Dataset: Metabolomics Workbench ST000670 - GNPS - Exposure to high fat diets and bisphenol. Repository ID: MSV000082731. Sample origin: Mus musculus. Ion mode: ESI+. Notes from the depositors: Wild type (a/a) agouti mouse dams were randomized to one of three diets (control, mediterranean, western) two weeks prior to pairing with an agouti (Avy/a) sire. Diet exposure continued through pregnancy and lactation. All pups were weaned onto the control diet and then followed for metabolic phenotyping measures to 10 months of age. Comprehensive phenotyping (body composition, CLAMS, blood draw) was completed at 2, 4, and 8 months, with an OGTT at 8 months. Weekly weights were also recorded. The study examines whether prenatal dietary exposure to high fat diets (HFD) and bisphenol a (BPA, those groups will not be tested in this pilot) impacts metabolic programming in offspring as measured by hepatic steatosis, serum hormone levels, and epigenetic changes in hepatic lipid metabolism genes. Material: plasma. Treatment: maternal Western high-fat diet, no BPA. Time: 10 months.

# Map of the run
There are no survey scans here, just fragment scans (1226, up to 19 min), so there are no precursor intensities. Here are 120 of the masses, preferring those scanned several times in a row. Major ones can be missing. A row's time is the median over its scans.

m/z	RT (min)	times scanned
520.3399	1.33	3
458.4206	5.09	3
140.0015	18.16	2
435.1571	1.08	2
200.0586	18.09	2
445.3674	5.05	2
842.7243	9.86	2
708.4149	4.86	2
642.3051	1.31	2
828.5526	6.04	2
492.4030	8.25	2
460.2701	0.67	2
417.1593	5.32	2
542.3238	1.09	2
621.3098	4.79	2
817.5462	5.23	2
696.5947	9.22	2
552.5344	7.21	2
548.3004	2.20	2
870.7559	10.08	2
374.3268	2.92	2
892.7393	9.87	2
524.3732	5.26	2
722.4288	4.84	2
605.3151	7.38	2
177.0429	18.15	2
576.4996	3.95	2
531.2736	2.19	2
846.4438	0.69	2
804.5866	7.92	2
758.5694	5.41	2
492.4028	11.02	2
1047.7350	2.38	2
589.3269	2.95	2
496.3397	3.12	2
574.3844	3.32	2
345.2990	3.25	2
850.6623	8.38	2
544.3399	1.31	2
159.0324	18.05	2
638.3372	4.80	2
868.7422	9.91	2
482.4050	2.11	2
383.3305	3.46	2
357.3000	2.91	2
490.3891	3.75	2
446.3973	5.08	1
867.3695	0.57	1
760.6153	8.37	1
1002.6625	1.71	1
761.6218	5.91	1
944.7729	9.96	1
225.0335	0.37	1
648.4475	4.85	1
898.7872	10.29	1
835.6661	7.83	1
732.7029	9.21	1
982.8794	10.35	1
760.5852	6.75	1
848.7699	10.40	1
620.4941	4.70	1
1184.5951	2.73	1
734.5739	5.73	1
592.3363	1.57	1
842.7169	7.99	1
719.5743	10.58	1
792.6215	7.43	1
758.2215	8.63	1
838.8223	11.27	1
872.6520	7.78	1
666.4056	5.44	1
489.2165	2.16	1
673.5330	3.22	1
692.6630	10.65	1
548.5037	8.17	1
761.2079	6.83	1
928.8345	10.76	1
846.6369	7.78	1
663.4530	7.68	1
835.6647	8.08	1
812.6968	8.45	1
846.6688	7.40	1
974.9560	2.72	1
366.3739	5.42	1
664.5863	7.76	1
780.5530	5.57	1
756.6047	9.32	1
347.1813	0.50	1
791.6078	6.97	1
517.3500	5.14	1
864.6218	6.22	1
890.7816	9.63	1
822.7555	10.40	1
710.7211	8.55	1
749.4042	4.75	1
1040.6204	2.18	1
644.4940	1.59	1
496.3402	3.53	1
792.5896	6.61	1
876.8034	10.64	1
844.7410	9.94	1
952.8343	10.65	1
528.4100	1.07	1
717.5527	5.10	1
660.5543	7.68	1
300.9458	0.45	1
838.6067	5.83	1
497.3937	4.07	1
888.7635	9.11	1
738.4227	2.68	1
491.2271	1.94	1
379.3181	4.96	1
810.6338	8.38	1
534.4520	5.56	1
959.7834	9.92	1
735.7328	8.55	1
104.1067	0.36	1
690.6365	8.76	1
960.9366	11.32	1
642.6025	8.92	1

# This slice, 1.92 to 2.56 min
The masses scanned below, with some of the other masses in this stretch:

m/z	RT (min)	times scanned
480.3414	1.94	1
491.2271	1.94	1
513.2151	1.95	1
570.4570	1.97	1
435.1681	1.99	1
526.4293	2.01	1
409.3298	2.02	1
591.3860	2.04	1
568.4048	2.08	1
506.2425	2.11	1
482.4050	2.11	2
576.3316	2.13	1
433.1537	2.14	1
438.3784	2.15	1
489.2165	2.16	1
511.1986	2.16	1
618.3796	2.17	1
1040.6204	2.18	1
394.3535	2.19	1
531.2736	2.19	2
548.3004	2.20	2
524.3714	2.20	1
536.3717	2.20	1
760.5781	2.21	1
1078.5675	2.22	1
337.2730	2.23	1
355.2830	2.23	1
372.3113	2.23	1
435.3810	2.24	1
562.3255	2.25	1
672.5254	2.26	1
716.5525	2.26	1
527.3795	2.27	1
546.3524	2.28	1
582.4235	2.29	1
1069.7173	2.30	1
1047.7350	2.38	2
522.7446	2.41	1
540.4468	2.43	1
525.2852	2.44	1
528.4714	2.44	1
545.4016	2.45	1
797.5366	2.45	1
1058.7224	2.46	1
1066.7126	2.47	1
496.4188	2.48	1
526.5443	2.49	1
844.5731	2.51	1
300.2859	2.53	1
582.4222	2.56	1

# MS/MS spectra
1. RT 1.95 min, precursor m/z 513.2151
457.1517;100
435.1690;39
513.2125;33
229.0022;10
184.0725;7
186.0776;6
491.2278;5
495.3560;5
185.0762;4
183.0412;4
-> Precursor loses C4H8 to 457.1517, C6H6 to 435.1690.

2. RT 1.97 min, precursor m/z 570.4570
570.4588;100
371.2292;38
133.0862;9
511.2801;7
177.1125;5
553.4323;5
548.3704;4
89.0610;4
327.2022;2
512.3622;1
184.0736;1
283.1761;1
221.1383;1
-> Ion C29H64NO9+, likely [M+NH4]+ of C29H60O9; structure open.
Candidates for C29H60O9 [M+NH4]+, with the chance of each: 0.23 CCCCCCCCCCCC(C)OCCOCCOCCOCCOCCOCCOCCOCCO | 0.06 CCCCCCCCCCCCCOCCOCCOCCOCCOCCOCCOCCOCCO | 0.03 CCCCCCC(CCCCCC)OCCOCCOCCOCCOCCOCCOCCOCCO (in silico) | 0.68 something else
Assigned peaks: 89.0610 C4H9O2+ | 133.0862 C6H13O3+ | 177.1125 C8H17O4+ | 327.2022 C14H31O8+ | 371.2292 C16H35O9+ loss of C13H29N | 553.4323 C29H61O9+ loss of NH3 | 570.4588 precursor

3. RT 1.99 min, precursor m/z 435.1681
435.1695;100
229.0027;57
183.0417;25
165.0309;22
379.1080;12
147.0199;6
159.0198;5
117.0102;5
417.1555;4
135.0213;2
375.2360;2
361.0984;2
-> Ion C19H33O7P2+, likely [M+H]+ of C19H32O7P2; structure open.
Candidates for C19H32O7P2 [M+H]+, with the chance of each: 0.20 CC(C)(C)c1ccc(OP2OCC(CO)(COP(O)O)CO2)c(C(C)(C)C)c1 (in silico) | 0.80 something else
Assigned peaks: 147.0199 C5H8O3P+ | 159.0198 C6H8O3P+ | 165.0309 C5H10O4P+ | 229.0027 C5H11O6P2+ | 379.1080 C15H25O7P2+ loss of C4H8 | 435.1695 precursor

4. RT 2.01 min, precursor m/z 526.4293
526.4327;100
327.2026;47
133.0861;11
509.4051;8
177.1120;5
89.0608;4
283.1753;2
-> Ion C27H60NO8+, likely [M+NH4]+ of C27H56O8; structure open.
Assigned peaks: 327.2026 C14H31O8+ loss of C13H29N | 509.4051 C27H57O8+ loss of NH3 | 526.4327 precursor

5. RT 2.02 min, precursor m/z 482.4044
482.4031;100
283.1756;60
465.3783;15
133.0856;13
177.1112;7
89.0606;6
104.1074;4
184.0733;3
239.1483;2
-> Ion C25H56NO7+, likely [M+NH4]+ of C25H52O7; structure open.
Candidates for C25H52O7 [M+NH4]+, with the chance of each: 0.22 CCCCCCCCCCCCCOCCOCCOCCOCCOCCOCCO | 0.10 CCCCCCCCCCCC(C)OCCOCCOCCOCCOCCOCCO (in silico) | 0.68 something else
Assigned peaks: 283.1756 C12H27O7+ loss of C13H29N | 465.3783 C25H53O7+ loss of NH3 | 482.4031 precursor

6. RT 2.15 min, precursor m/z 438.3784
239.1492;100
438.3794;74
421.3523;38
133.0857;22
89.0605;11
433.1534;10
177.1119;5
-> Ion C23H52NO6+, likely [M+NH4]+ of C23H48O6; structure open. Class: Organooxygen compounds.
Candidates for C23H48O6 [M+NH4]+, with the chance of each: 0.16 2-[2-[2-[2-(2-tridecoxyethoxy)ethoxy]ethoxy]ethoxy]ethanol, CCCCCCCCCCCCCOCCOCCOCCOCCOCCO | 0.06 CCCCCCCCCCCC(C)OCCOCCOCCOCCOCCO (in silico) | 0.78 something else
Assigned peaks: 239.1492 C10H23O6+ loss of C13H29N | 421.3523 C23H49O6+ loss of NH3 | 438.3794 precursor

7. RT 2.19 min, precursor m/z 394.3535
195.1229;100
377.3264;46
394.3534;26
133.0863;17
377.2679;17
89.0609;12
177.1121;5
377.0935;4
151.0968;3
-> Ion C21H48NO5+, likely [M+NH4]+ of C21H44O5; structure open.
Candidates for C21H44O5 [M+NH4]+, with the chance of each: 0.26 2-[2-[2-(2-tridecoxyethoxy)ethoxy]ethoxy]ethanol, CCCCCCCCCCCCCOCCOCCOCCOCCO | 0.03 2-[2-[2-[2-(11-methyldodecoxy)ethoxy]ethoxy]ethoxy]ethanol, CC(C)CCCCCCCCCCOCCOCCOCCOCCO | 0.71 something else
Assigned peaks: 195.1229 C8H19O5+ loss of C13H29N | 377.3264 C21H45O5+ loss of NH3 | 394.3534 precursor

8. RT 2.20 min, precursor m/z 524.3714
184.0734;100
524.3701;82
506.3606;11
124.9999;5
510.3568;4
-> Composition C26H55NO7P+; not identified further.
Assigned peaks: 124.9999 C2H6O4P+ | 184.0734 C5H15NO4P+ | 506.3606 C26H53NO6P+ loss of H2O | 524.3701 precursor

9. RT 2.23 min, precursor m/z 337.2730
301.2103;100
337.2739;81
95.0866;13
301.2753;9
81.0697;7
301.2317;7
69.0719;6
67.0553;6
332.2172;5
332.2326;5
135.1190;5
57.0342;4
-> Best ion formula, uncertain: C21H37O3+. A better scan would help confirm this. Much of the strong signal is not assigned to this ion.

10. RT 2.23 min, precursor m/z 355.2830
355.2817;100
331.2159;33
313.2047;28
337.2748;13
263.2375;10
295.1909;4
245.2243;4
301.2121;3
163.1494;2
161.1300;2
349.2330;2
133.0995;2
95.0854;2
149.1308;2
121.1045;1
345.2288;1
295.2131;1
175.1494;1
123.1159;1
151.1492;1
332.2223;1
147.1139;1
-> Best ion formula, uncertain: C21H39O4+.

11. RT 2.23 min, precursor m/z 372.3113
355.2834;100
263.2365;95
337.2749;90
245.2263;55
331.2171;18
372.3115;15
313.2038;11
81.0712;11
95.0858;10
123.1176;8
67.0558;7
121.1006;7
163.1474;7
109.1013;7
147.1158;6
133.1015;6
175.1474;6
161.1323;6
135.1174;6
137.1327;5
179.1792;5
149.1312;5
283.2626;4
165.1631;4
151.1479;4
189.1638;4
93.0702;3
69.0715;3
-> Composition C21H42NO4+; not identified further.
Assigned peaks: 81.0712 C6H9+ | 95.0858 C7H11+ | 109.1013 C8H13+ | 121.1006 C9H13+ | 123.1176 C9H15+ | 133.1015 C10H13+ | 135.1174 C10H15+ | 137.1327 C10H17+ | 147.1158 C11H15+ | 151.1479 C11H19+ | 161.1323 C12H17+ | 163.1474 C12H19+ | 165.1631 C12H21+ | 175.1474 C13H19+ | 179.1792 C13H23+ loss of C8H19NO4 | 189.1638 C14H21+ | 245.2263 C18H29+ | 263.2365 C18H31O+ | 283.2626 C18H35O2+ loss of C3H7NO2 | 337.2749 C21H37O3+ loss of H2O + NH3 | 355.2834 C21H39O4+ loss of NH3 | 372.3115 precursor

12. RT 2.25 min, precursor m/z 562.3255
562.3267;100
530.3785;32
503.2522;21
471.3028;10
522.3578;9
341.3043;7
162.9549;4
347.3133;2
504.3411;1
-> Best ion formula, uncertain: C26H54KNO7P+. Another ion of the same compound would help confirm this.
Assigned peaks: 162.9549 C2H5KO4P+ | 341.3043 C21H41O3+ | 471.3028 C24H49KO4P+ loss of C2H5NO3 | 503.2522 C23H45KO7P+ loss of C3H9N | 522.3578 C26H53NO7P+ loss of HK | 562.3267 precursor

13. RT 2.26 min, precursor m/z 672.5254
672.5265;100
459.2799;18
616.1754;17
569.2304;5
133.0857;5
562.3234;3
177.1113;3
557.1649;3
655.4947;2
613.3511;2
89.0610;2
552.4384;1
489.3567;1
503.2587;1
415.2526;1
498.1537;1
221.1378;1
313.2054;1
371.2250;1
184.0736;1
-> Ion C34H74NO11+, likely [M+NH4]+ of C34H70O11; structure open.

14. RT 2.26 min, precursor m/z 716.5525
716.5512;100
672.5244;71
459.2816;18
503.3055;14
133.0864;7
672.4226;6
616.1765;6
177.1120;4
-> Best ion formula, uncertain: C36H78NO12+.

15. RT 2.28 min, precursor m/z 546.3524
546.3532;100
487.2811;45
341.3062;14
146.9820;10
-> Probably LPC 18:0, C26H54NO7P, as [M+Na]+.
Assigned peaks: 146.9820 C2H5NaO4P+ | 341.3062 C21H41O3+ | 487.2811 C23H45NaO7P+ loss of C3H9N | 546.3532 precursor

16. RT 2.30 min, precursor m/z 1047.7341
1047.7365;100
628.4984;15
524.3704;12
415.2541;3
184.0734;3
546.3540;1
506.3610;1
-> Probably LPC 18:0 or its isomer PC O-18:0, C26H54NO7P, as [2M+H]+. Another ion of the same compound would help confirm this.
Assigned peaks: 184.0734 C5H15NO4P+ | 1047.7365 precursor

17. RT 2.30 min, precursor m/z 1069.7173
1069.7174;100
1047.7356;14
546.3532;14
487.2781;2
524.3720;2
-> Comes out with scan 15, and the two masses fit one molecule, C26H54NO7P, as [M+Na]+ there and [2M+Na]+ here. So this ion is probably C52H108N2NaO14P2+.

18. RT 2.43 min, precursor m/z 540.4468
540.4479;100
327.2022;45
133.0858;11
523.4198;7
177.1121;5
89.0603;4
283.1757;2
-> Ion C28H62NO8+, likely [M+NH4]+ of C28H58O8; structure open.
Candidates for C28H58O8 [M+NH4]+, with the chance of each: 0.26 CCCCCCCCCCCCCCOCCOCCOCCOCCOCCOCCOCCO | 0.06 CCCCCCCCCCCCC(C)OCCOCCOCCOCCOCCOCCOCCO (in silico) | 0.68 something else
Assigned peaks: 327.2022 C14H31O8+ | 523.4198 C28H59O8+ loss of NH3 | 540.4479 precursor

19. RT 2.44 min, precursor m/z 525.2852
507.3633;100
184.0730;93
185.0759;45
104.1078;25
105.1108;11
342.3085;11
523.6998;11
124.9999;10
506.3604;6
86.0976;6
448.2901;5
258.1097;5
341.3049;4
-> Fragments with one fitting formula: 104.1078 C5H14NO+, 86.0976 C5H12N+. Possible markers: 104.1078 (choline).

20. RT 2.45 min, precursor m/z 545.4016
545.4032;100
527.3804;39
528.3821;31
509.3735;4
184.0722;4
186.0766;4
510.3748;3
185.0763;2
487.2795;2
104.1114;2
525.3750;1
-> Appears at about the same time as scan 18, and together they fit one molecule, C28H58O8, as [M+NH4]+ there and [M+Na]+ here. So this ion is probably C28H58NaO8+.

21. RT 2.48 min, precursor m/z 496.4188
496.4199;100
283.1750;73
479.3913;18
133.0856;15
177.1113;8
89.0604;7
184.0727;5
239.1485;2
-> Ion C26H58NO7+, likely [M+NH4]+ of C26H54O7; structure open. Class: Organooxygen compounds.
Assigned peaks: 283.1750 C12H27O7+ | 479.3913 C26H55O7+ loss of NH3 | 496.4199 precursor

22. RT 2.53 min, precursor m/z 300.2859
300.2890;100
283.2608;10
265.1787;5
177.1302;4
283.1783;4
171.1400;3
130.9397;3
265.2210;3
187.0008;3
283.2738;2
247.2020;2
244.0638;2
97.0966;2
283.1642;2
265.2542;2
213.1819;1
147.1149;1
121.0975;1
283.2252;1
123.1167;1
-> Precursor loses NH3 to 283.2608.

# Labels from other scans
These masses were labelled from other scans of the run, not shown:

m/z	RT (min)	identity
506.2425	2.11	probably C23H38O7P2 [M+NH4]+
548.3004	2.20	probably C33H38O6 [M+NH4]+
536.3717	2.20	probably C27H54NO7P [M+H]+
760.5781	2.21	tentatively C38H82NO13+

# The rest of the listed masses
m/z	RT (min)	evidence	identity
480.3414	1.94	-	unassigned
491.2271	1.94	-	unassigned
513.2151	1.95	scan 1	unassigned
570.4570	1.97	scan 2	probably C29H60O9 [M+NH4]+, in a PEG-type series, so probably a contaminant
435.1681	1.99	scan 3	probably C19H32O7P2 [M+H]+
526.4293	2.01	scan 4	probably C27H56O8 [M+NH4]+, in a PEG-type series, so probably a contaminant
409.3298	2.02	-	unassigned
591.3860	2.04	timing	probably [M+K]+ of the molecule that gives 570.4570 (C29H60O9), in a PEG-type series, so probably a contaminant
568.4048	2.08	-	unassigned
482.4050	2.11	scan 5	probably C25H52O7 [M+NH4]+, in a PEG-type series, so probably a contaminant
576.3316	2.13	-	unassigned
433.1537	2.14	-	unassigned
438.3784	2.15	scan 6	probably C23H48O6 [M+NH4]+, in a PEG-type series, so probably a contaminant
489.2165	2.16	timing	probably [M+H]+ of the molecule that gives 506.2425 (C23H38O7P2)
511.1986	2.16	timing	probably [M+Na]+ of the molecule that gives 506.2425 (C23H38O7P2)
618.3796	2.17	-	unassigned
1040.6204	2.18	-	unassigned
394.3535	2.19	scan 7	probably C21H44O5 [M+NH4]+, in a PEG-type series, so probably a contaminant
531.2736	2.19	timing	probably [M+H]+ of the molecule that gives 548.3004 (C33H38O6)
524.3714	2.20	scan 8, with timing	probably [M+H]+ of the molecule that gives 546.3524 (likely LPC 18:0)
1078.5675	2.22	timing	probably [2M+NH4]+ of the molecule that gives 548.3004 (C33H38O6)
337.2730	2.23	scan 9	tentatively C21H37O3+ (the spectrum may be mixed)
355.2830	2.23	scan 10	tentatively C21H39O4+
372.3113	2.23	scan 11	C21H42NO4+
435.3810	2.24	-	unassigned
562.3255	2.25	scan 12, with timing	probably [M+K]+ of the molecule that gives 546.3524 (likely LPC 18:0)
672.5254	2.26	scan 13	probably C34H70O11 [M+NH4]+
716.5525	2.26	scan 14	tentatively C36H78NO12+
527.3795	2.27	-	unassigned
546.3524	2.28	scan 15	likely LPC 18:0, C26H54NO7P [M+Na]+
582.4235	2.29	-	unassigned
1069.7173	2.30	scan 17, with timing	probably [2M+Na]+ of the molecule that gives 546.3524 (likely LPC 18:0)
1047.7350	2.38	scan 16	likely LPC 18:0 or its isomer PC O-18:0, C26H54NO7P [2M+H]+
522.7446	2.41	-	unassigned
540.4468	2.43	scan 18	probably C28H58O8 [M+NH4]+, in a PEG-type series, so probably a contaminant
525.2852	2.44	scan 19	unassigned
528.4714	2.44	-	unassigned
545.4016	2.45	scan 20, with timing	probably [M+Na]+ of the molecule that gives 540.4468 (C28H58O8), in a PEG-type series, so probably a contaminant
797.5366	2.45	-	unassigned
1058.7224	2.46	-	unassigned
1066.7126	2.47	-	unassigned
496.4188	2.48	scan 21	probably C26H54O7 [M+NH4]+, in a PEG-type series, so probably a contaminant
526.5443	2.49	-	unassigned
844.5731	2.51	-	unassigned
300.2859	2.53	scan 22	unassigned
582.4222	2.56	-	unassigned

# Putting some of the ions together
- At 1.97 min, 2 masses probably come from one molecule, C29H60O9, in a PEG-type series, so probably a contaminant: 570.4570 [M+NH4]+ and 591.3860 [M+K]+.
- At 2.11 min, 3 masses probably come from one molecule, C23H38O7P2: 506.2425 [M+NH4]+, 489.2165 [M+H]+ and 511.1986 [M+Na]+.
- At 2.20 min, 3 masses probably come from one molecule, C33H38O6: 548.3004 [M+NH4]+, 531.2736 [M+H]+ and 1078.5675 [2M+NH4]+.
- At 2.28 min, 4 masses probably come from one molecule, likely LPC 18:0 (C26H54NO7P): 546.3524 [M+Na]+, 524.3714 [M+H]+, 562.3255 [M+K]+ and 1069.7173 [2M+Na]+.
- At 2.43 min, 2 masses probably come from one molecule, C28H58O8, in a PEG-type series, so probably a contaminant: 540.4468 [M+NH4]+ and 545.4016 [M+Na]+.